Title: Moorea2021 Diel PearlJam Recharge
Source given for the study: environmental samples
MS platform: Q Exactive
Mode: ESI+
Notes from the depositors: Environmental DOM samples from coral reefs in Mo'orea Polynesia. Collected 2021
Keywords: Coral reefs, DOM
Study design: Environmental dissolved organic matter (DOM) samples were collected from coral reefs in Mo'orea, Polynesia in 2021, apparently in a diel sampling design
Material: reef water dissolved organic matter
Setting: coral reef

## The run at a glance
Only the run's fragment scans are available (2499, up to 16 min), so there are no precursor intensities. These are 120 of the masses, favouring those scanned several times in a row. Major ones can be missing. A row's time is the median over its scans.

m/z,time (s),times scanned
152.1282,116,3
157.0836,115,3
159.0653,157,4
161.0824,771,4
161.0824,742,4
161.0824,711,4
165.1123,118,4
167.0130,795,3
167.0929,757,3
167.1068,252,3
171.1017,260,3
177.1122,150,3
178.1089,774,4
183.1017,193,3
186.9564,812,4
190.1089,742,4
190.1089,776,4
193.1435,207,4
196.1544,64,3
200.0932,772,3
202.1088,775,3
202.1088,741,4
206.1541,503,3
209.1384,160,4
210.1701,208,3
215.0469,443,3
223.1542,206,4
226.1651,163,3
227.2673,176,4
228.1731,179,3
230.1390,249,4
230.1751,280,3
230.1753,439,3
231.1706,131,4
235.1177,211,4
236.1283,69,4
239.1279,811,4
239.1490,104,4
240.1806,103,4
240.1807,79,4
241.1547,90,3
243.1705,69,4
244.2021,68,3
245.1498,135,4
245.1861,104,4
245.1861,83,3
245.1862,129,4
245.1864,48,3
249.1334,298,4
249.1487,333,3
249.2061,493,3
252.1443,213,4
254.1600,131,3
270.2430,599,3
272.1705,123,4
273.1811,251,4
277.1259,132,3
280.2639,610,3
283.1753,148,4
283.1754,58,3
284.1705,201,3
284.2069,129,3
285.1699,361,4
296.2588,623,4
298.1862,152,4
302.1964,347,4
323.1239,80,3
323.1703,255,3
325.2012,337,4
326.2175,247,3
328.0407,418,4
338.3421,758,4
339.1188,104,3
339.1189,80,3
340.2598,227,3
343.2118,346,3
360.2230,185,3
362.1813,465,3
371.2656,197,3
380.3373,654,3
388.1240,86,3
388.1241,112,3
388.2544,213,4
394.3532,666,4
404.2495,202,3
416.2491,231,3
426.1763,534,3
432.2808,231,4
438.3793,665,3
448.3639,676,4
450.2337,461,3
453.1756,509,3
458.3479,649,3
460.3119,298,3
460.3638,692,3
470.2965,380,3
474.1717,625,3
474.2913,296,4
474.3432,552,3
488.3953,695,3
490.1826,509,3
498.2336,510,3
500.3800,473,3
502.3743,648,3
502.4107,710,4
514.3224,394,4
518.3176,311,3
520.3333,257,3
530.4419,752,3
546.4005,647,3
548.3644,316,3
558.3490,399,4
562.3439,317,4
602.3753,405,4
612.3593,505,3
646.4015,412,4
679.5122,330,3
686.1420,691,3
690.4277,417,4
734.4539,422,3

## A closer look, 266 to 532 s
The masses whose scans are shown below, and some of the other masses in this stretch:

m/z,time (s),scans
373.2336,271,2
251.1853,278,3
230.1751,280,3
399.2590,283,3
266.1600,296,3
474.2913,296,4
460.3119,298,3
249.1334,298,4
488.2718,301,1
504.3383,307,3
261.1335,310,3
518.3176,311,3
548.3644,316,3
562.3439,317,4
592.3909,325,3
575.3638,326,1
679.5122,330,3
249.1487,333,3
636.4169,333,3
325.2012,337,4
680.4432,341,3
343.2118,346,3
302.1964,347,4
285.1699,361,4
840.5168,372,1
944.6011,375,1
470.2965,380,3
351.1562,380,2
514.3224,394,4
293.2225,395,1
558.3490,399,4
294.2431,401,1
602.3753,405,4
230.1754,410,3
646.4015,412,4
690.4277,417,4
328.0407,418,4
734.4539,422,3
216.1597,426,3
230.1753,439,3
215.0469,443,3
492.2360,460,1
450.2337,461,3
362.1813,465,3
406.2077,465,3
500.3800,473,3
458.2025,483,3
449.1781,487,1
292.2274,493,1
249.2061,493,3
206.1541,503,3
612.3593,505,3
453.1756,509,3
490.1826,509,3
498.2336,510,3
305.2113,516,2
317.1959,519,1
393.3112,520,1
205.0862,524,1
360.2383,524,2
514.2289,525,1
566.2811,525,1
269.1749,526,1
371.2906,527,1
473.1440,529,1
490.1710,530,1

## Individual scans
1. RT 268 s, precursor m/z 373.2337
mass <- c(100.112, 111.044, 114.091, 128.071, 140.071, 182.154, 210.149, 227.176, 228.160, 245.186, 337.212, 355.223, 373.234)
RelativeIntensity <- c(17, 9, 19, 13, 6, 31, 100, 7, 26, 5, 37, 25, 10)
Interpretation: [M+H]+ of C18H32N2O6; a weak lead is O=C(O)CCCCC(=O)NCCCCCCNC(=O)CCCCC(=O)O or something close to it. (p = 0.51). Class: Carboxylic acids and derivatives.
Candidates for C18H32N2O6 [M+H]+, with the chance of each:
O=C(O)CCCCC(=O)NCCCCCCNC(=O)CCCCC(=O)O 0.25
none of these 0.75
Fragment ions:
100.112: C6H14N+
111.044: C6H7O2+
114.091: C6H12NO+
128.071: C6H10NO2+
140.071: C7H10NO2+
182.154: C11H20NO+
210.149: C12H20NO2+
227.176: C12H23N2O2+
228.160: C12H22NO3+
245.186: C12H25N2O3+
337.212: C18H29N2O4+ (2 H2O lost)
355.223: C18H31N2O5+ (H2O lost)
373.234: precursor

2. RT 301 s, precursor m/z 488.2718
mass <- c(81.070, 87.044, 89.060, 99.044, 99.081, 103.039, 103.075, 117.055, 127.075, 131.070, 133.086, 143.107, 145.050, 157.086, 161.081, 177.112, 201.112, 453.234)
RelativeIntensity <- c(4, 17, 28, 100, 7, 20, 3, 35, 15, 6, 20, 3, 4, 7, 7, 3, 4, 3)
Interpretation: [M+NH4]+ of C20H38O12; a weak lead is O=C(O)CCOCCOCCOCCOCCOCCOCCOCCOCCC(=O)O or something close to it. (p = 0.50).
Candidates for C20H38O12 [M+NH4]+, with the chance of each:
O=C(O)CCOCCOCCOCCOCCOCCOCCOCCOCCC(=O)O 0.14
O=C(CCC(=O)OCCOCCOCCOCCO)OCCOCCOCCOCCO 0.03
none of these 0.83
Fragment ions:
81.070: C6H9+
87.044: C4H7O2+
89.060: C4H9O2+
99.044: C5H7O2+
99.081: C6H11O+
103.039: C4H7O3+
117.055: C5H9O3+
127.075: C7H11O2+
131.070: C6H11O3+
133.086: C6H13O3+
157.086: C8H13O3+
161.081: C7H13O4+
201.112: C10H17O4+

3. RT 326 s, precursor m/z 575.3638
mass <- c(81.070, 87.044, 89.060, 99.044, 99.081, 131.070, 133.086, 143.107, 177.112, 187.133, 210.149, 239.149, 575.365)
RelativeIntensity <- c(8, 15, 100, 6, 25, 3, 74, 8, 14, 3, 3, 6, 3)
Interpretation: Best ion formula, uncertain: C26H55O13+. (p = 0.81). Class: Organooxygen compounds.
Fragment ions:
81.070: C6H9+
87.044: C4H7O2+
89.060: C4H9O2+
99.044: C5H7O2+
99.081: C6H11O+
133.086: C6H13O3+
143.107: C8H15O2+
177.112: C8H17O4+
239.149: C10H23O6+
575.365: precursor

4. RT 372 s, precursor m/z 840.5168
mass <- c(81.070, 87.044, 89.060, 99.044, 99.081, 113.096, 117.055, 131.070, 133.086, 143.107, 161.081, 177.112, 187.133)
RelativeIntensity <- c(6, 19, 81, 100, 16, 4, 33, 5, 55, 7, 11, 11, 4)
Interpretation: Fragments with one fitting formula: 161.081 C7H13O4+, 143.107 C8H15O2+, 133.086 C6H13O3+, 117.055 C5H9O3+, 99.081 C6H11O+, 99.044 C5H7O2+, 89.060 C4H9O2+, 87.044 C4H7O2+, 81.070 C6H9+. Possible markers: 133.086 (polyethylene glycol unit), 89.060 (polyethylene glycol unit).

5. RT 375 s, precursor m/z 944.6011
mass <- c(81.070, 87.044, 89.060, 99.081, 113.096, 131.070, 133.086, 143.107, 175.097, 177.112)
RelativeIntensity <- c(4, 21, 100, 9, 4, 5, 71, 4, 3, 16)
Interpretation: Best ion formula, uncertain: C42H90NO21+. (p = 0.61).
Fragment ions:
87.044: C4H7O2+
89.060: C4H9O2+
99.081: C6H11O+
113.096: C7H13O+
131.070: C6H11O3+
133.086: C6H13O3+
177.112: C8H17O4+

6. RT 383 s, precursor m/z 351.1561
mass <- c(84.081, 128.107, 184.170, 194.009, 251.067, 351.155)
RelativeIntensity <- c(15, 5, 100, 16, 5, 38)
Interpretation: C18H27N2OS2+; most likely C18H26N2OS2 as [M+H]+. No structure assigned. (p = 0.89). Class: Benzothiazoles.
Candidates for C18H26N2OS2 [M+H]+, with the chance of each:
CC1(C)CC(O)CC(C)(C)N1CCSc1nc2ccccc2s1 (in silico) 0.21
none of these 0.79
Fragment ions:
84.081: C5H10N+
128.107: C7H14NO+
184.170: C11H22NO+
194.009: C9H8NS2+
251.067: C12H15N2S2+
351.155: precursor

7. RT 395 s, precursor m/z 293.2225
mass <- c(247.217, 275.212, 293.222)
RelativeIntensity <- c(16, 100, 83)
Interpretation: C17H29N2O2+; most likely C17H28N2O2 as [M+H]+. No structure assigned. (p = 0.83).
Fragment ions:
247.217: C16H27N2+ (CH2O2 lost)
275.212: C17H27N2O+ (H2O lost)
293.222: precursor

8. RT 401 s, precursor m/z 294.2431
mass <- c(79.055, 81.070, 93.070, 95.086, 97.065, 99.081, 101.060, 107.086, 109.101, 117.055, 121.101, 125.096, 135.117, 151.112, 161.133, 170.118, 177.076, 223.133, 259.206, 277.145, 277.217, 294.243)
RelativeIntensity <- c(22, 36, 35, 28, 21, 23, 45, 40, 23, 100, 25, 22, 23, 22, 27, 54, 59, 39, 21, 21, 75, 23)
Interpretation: Best ion formula, uncertain: C18H32NO2+. (p = 0.85).
Candidates, with the chance of each:
19-Nor-5-androstenediol, CC12CCC3C4CCC(O)CC4=CCC3C1CCC2O as [M+NH4]+ 0.06
CC12CCC3C(CCC4NC(O)CCC43C)C1CCC2O as [M+H]+ 0.04
18-aminooctadeca-9,12,15-trienoic acid, NCCC=CCC=CCC=CCCCCCCCC(=O)O as [M+H]+ 0.04
none of these 0.86
Fragment ions:
79.055: C6H7+
81.070: C6H9+
93.070: C7H9+
95.086: C7H11+
97.065: C6H9O+
99.081: C6H11O+
101.060: C5H9O2+
107.086: C8H11+
109.101: C8H13+
121.101: C9H13+
125.096: C8H13O+
135.117: C10H15+
151.112: C10H15O+
161.133: C12H17+
170.118: C9H16NO2+
259.206: C18H27O+ (H2O + NH3 lost)
277.217: C18H29O2+ (NH3 lost)
294.243: precursor

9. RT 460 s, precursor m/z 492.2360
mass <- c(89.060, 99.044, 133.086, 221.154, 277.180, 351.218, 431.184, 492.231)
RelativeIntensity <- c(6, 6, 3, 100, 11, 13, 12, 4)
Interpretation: Mass differences fit C2H8NO4P to 351.218. Fragments with one fitting formula: 99.044 C5H7O2+, 89.060 C4H9O2+.

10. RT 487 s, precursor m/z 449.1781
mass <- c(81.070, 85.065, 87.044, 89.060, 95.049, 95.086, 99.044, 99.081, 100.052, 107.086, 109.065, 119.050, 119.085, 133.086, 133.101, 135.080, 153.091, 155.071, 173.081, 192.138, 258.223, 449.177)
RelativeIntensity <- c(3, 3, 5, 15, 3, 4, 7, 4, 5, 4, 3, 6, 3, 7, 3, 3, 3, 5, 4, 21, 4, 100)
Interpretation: C21H30NaO9+; most likely C21H30O9 as [M+Na]+. No structure assigned. (p = 0.93). Class: Benzene and substituted derivatives. This ion alone may not settle the call.
Fragment ions:
81.070: C6H9+
85.065: C5H9O+
87.044: C4H7O2+
89.060: C4H9O2+
95.049: C6H7O+
95.086: C7H11+
99.044: C5H7O2+
99.081: C6H11O+
107.086: C8H11+
109.065: C7H9O+
119.050: C8H7O+
119.085: C9H11+
133.086: C6H13O3+
133.101: C10H13+
135.080: C9H11O+
153.091: C9H13O2+
155.071: C8H11O3+
173.081: C8H13O4+
449.177: precursor

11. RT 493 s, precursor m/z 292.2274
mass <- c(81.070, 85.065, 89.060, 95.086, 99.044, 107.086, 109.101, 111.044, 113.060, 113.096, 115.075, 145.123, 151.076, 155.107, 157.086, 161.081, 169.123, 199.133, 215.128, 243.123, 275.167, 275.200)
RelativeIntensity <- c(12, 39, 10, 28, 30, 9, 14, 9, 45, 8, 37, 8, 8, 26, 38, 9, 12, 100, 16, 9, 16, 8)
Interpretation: Best ion formula, uncertain: C18H30NO2+. (p = 0.82).
Fragment ions:
81.070: C6H9+
85.065: C5H9O+
95.086: C7H11+
99.044: C5H7O2+
107.086: C8H11+
109.101: C8H13+
111.044: C6H7O2+
113.060: C6H9O2+
113.096: C7H13O+
115.075: C6H11O2+
145.123: C8H17O2+
151.076: C9H11O2+
155.107: C9H15O2+
169.123: C10H17O2+

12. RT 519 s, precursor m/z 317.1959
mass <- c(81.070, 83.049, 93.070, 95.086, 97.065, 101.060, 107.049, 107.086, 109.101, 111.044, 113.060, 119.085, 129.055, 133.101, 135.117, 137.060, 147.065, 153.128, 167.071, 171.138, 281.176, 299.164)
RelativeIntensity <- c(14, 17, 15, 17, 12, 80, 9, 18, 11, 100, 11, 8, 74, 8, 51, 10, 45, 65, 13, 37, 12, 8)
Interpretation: C16H29O6+; most likely C16H28O6 as [M+H]+. No structure assigned. (p = 0.94).
Fragment ions:
81.070: C6H9+
83.049: C5H7O+
93.070: C7H9+
95.086: C7H11+
97.065: C6H9O+
101.060: C5H9O2+
107.049: C7H7O+
107.086: C8H11+
109.101: C8H13+
111.044: C6H7O2+
113.060: C6H9O2+
119.085: C9H11+
129.055: C6H9O3+
133.101: C10H13+
135.117: C10H15+
137.060: C8H9O2+
147.065: C6H11O4+
153.128: C10H17O+
167.071: C9H11O3+
171.138: C10H19O2+

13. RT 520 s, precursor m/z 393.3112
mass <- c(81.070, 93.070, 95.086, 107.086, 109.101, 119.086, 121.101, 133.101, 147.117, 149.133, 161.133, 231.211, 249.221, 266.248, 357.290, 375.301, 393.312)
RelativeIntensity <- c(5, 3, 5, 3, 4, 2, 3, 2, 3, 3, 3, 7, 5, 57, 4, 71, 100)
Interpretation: The ion is C23H41N2O3+. (p = 0.97).
Fragment ions:
81.070: C6H9+
95.086: C7H11+
107.086: C8H11+
109.101: C8H13+
121.101: C9H13+
147.117: C11H15+
149.133: C11H17+
161.133: C12H17+
231.211: C17H27+
249.221: C17H29O+
266.248: C17H32NO+
357.290: C23H37N2O+ (2 H2O lost)
375.301: C23H39N2O2+ (H2O lost)
393.312: precursor

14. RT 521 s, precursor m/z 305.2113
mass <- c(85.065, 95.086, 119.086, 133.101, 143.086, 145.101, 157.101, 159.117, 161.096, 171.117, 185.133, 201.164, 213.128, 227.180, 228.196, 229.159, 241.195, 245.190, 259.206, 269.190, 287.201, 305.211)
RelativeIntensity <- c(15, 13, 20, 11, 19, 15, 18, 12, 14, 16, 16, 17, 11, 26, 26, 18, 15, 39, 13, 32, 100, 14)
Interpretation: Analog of parthenolide (C=C1C(=O)OC2C1CCC(C)=CCCC1(C)OC21); mass difference +56.0626, +C4H8. (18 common, 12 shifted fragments) So [M+H]+ of C19H28O3. The link is tentative.
Fragment ions:
95.086: C7H11+
119.086: C9H11+
133.101: C10H13+
143.086: C11H11+
145.101: C11H13+
157.101: C12H13+
159.117: C12H15+
161.096: C11H13O+
171.117: C13H15+
185.133: C14H17+
201.164: C15H21+
227.180: C17H23+ (C2H6O3 lost)
229.159: C16H21O+ (C3H8O2 lost)
241.195: C18H25+ (CH2O2 + H2O lost)
245.190: C17H25O+ (C2H4O2 lost)
259.206: C18H27O+ (CH2O2 lost)
269.190: C19H25O+ (2 H2O lost)
287.201: C19H27O2+ (H2O lost)
305.211: precursor

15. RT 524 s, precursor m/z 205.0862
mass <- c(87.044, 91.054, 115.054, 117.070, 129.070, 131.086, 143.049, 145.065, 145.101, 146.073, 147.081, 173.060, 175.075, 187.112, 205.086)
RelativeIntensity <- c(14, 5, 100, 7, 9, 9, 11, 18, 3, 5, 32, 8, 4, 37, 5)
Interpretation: The ion is C12H13O3+. (p = 1.00).
Fragment ions:
87.044: C4H7O2+
91.054: C7H7+
115.054: C9H7+ (C3H6O3 lost)
117.070: C9H9+ (C3H4O3 lost)
129.070: C10H9+ (C2H4O3 lost)
131.086: C10H11+ (C2H2O3 lost)
143.049: C10H7O+ (C2H6O2 lost)
145.065: C10H9O+ (C2H4O2 lost)
147.081: C10H11O+ (C2H2O2 lost)
173.060: C11H9O2+ (CH4O lost)
205.086: precursor

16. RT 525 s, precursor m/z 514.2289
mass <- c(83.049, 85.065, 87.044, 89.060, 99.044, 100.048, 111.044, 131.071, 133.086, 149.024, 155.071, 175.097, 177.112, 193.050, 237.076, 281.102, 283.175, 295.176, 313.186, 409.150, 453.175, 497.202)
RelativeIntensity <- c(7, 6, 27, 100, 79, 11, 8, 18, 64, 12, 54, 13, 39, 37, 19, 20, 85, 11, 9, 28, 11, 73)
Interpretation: C24H36NO11+; most likely C24H32O11 as [M+NH4]+. No structure assigned. (p = 0.86).
Fragment ions:
83.049: C5H7O+
85.065: C5H9O+
87.044: C4H7O2+
89.060: C4H9O2+
99.044: C5H7O2+
111.044: C6H7O2+
131.071: C6H11O3+
133.086: C6H13O3+
149.024: C8H5O3+
155.071: C8H11O3+
175.097: C8H15O4+
177.112: C8H17O4+
193.050: C10H9O4+
237.076: C12H13O5+
281.102: C14H17O6+
283.175: C12H27O7+
295.176: C13H27O7+
313.186: C13H29O8+
409.150: C20H25O9+
453.175: C22H29O10+ (C2H7NO lost)
497.202: C24H33O11+ (NH3 lost)

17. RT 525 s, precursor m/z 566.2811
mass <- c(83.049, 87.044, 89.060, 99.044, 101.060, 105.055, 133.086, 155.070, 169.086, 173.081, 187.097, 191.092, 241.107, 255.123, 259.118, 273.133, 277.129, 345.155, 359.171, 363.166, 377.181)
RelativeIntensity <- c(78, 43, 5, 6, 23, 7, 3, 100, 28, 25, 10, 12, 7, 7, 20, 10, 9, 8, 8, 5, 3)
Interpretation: C25H44NO13+; most likely C25H40O13 as [M+NH4]+. No structure assigned. (p = 1.00). Class: Carboxylic acids and derivatives.
Fragment ions:
83.049: C5H7O+
87.044: C4H7O2+
89.060: C4H9O2+
99.044: C5H7O2+
101.060: C5H9O2+
105.055: C4H9O3+
155.070: C8H11O3+
169.086: C9H13O3+
173.081: C8H13O4+
187.097: C9H15O4+
191.092: C8H15O5+
241.107: C12H17O5+
255.123: C13H19O5+
259.118: C12H19O6+
273.133: C13H21O6+
277.129: C12H21O7+
345.155: C16H25O8+
359.171: C17H27O8+
363.166: C16H27O9+

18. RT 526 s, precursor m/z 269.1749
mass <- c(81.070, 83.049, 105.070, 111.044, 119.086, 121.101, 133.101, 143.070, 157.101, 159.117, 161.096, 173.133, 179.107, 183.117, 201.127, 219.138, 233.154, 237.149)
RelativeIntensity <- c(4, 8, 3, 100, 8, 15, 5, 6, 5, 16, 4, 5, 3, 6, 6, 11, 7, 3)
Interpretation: C15H25O4+; most likely C15H24O4 as [M+H]+. No structure assigned. (p = 0.75).
Fragment ions:
83.049: C5H7O+
111.044: C6H7O2+
119.086: C9H11+
121.101: C9H13+
133.101: C10H13+
143.070: C7H11O3+
157.101: C12H13+
159.117: C12H15+
173.133: C13H17+
183.117: C14H15+
201.127: C14H17O+
219.138: C14H19O2+
233.154: C15H21O2+ (2 H2O lost)

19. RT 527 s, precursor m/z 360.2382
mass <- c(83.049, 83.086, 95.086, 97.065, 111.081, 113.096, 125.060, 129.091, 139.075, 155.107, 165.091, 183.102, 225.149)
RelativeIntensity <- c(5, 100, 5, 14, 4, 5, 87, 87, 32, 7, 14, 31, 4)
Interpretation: The ion is C18H34NO6+. (p = 0.99).
Fragment ions:
83.049: C5H7O+
83.086: C6H11+
95.086: C7H11+
97.065: C6H9O+
113.096: C7H13O+
125.060: C7H9O2+
129.091: C7H13O2+
139.075: C8H11O2+
155.107: C9H15O2+
165.091: C10H13O2+
183.102: C10H15O3+
225.149: C13H21O3+

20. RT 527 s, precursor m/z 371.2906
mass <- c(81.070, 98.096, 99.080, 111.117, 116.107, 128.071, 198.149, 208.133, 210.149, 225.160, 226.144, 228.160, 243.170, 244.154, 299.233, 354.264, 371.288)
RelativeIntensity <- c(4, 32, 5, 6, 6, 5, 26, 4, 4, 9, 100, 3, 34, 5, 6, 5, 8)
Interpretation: The ion is C20H39N2O4+. (p = 0.96).
Fragment ions:
81.070: C6H9+
98.096: C6H12N+
99.080: C6H11O+
111.117: C8H15+
116.107: C6H14NO+
128.071: C6H10NO2+
198.149: C11H20NO2+
225.160: C12H21N2O2+
226.144: C12H20NO3+
243.170: C12H23N2O3+
244.154: C12H22NO4+
299.233: C16H31N2O3+ (C4H8O lost)
354.264: C20H36NO4+ (NH3 lost)
371.288: precursor

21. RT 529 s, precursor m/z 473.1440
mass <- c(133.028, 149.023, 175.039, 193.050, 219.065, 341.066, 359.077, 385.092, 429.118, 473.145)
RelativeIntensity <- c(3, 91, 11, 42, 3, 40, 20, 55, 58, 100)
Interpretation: [M+H]+ of C24H24O10; a weak lead is O=C1OCCOCCOC(=O)c2cccc(c2)C(=O)OCCOCCOC(=O)c2cccc1c2 or something close to it. (p = 0.52). Class: Carboxylic acids and derivatives.
Fragment ions:
149.023: C8H5O3+
175.039: C10H7O3+
193.050: C10H9O4+
341.066: C18H13O7+
359.077: C18H15O8+
385.092: C20H17O8+ (C4H8O2 lost)
429.118: C22H21O9+ (C2H4O lost)
473.145: precursor

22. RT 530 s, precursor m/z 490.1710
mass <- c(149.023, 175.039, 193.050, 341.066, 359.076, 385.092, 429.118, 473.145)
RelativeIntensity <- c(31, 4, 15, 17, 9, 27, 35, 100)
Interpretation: Comes out with scan 21, and the two masses fit one molecule, C24H24O10, as [M+H]+ there and [M+NH4]+ here. The ion is then C24H28NO10+.
Candidates for C24H24O10 [M+NH4]+, with the chance of each:
O=C1OCCOCCOC(=O)c2ccc(cc2)C(=O)OCCOCCOC(=O)c2ccc1cc2 0.22
O=C1OCCOCCOC(=O)c2cccc(c2)C(=O)OCCOCCOC(=O)c2cccc1c2 0.13
O=C1OCCOCCOC(=O)c2ccccc2C(=O)OCCOCCOC(=O)c2ccccc21 0.05
none of these 0.60
Fragment ions:
149.023: C8H5O3+
175.039: C10H7O3+
193.050: C10H9O4+
341.066: C18H13O7+
359.076: C18H15O8+
385.092: C20H17O8+
429.118: C22H21O9+ (C2H7NO lost)
473.145: C24H25O10+ (NH3 lost)

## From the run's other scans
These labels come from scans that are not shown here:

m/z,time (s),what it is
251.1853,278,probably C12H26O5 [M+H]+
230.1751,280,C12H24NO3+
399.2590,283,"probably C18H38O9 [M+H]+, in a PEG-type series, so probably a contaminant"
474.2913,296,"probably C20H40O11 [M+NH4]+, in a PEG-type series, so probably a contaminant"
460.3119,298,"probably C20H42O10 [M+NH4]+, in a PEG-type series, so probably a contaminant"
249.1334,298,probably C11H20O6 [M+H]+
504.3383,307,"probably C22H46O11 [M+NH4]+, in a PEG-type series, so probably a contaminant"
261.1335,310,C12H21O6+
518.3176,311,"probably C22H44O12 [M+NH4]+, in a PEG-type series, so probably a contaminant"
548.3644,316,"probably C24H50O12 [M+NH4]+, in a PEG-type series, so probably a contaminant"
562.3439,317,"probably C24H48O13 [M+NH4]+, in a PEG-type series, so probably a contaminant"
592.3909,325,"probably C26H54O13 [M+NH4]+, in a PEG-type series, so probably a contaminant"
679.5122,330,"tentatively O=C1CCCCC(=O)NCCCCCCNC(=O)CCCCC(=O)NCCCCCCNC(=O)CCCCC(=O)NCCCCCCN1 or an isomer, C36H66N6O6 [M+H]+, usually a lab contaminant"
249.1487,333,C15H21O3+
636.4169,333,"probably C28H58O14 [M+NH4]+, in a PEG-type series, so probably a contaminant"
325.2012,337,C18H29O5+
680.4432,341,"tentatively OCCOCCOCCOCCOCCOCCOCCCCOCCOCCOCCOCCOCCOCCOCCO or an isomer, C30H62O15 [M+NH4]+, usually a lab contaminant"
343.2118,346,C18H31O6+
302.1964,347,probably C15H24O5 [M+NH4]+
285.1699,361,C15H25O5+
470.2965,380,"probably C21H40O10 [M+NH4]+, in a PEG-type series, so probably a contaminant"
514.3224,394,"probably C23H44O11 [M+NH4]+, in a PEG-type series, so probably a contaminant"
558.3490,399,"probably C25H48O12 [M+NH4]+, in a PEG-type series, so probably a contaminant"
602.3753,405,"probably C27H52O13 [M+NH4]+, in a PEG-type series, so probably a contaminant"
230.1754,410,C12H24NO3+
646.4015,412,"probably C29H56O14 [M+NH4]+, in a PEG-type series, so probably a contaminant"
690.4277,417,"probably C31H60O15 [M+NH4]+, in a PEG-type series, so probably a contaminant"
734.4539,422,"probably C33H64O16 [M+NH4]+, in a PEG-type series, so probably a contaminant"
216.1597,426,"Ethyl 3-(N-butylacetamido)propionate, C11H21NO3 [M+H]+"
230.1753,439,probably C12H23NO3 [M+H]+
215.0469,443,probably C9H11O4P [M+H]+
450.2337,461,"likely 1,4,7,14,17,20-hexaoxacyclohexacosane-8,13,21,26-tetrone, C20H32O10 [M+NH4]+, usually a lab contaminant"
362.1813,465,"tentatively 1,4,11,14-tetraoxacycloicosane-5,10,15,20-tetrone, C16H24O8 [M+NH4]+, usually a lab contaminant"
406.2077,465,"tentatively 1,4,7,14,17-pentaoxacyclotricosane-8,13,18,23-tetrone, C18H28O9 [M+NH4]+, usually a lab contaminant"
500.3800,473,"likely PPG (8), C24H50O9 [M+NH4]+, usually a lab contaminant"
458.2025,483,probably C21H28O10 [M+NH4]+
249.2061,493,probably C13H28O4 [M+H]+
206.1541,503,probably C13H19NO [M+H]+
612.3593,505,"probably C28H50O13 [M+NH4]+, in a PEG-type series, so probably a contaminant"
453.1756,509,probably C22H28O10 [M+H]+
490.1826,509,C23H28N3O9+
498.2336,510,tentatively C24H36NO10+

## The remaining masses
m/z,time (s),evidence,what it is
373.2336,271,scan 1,"tentatively O=C(O)CCCCC(=O)NCCCCCCNC(=O)CCCCC(=O)O or an isomer, C18H32N2O6 [M+H]+, usually a lab contaminant"
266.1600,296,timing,probably [M+NH4]+ of the molecule that gives 249.1334 (C11H20O6)
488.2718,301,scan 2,"tentatively O=C(O)CCOCCOCCOCCOCCOCCOCCOCCOCCC(=O)O or an isomer, C20H38O12 [M+NH4]+, usually a lab contaminant"
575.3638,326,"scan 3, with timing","probably [M+H]+ of the molecule that gives 592.3909 (C26H54O13), in a PEG-type series, so probably a contaminant"
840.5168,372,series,"likely a PEG-type polymer or detergent, one of a series with steps of C2H4O"
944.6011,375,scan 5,"tentatively C42H90NO21+, in a PEG-type series, so probably a contaminant"
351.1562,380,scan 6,probably C18H26N2OS2 [M+H]+
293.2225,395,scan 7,probably C17H28N2O2 [M+H]+
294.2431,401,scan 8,tentatively C18H32NO2+
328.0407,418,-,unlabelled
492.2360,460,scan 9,unlabelled
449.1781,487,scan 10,probably C21H30O9 [M+Na]+
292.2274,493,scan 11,tentatively C18H30NO2+
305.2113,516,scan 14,probably C19H28O3 [M+H]+
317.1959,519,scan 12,probably C16H28O6 [M+H]+
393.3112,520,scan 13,C23H41N2O3+
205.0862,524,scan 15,C12H13O3+
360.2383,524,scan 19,C18H34NO6+
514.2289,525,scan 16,probably C24H32O11 [M+NH4]+
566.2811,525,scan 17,probably C25H40O13 [M+NH4]+
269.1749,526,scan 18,probably C15H24O4 [M+H]+
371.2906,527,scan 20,C20H39N2O4+
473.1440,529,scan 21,"tentatively O=C1OCCOCCOC(=O)c2cccc(c2)C(=O)OCCOCCOC(=O)c2cccc1c2 or an isomer, C24H24O10 [M+H]+, usually a lab contaminant"
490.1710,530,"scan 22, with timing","probably [M+NH4]+ of the molecule that gives 473.1440 (C24H24O10), usually a lab contaminant"

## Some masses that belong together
- At 298 s, 2 masses probably come from one molecule, C11H20O6: 249.1334 [M+H]+ and 266.1600 [M+NH4]+.
- At 325 s, 2 masses probably come from one molecule, C26H54O13, in a PEG-type series, so probably a contaminant: 592.3909 [M+NH4]+ and 575.3638 [M+H]+.
- At 529 s, 2 masses probably come from one molecule, tentatively O=C1OCCOCCOC(=O)c2cccc(c2)C(=O)OCCOCCOC(=O)c2cccc1c2 or an isomer (C24H24O10), usually a lab contaminant: 473.1440 [M+H]+ and 490.1710 [M+NH4]+.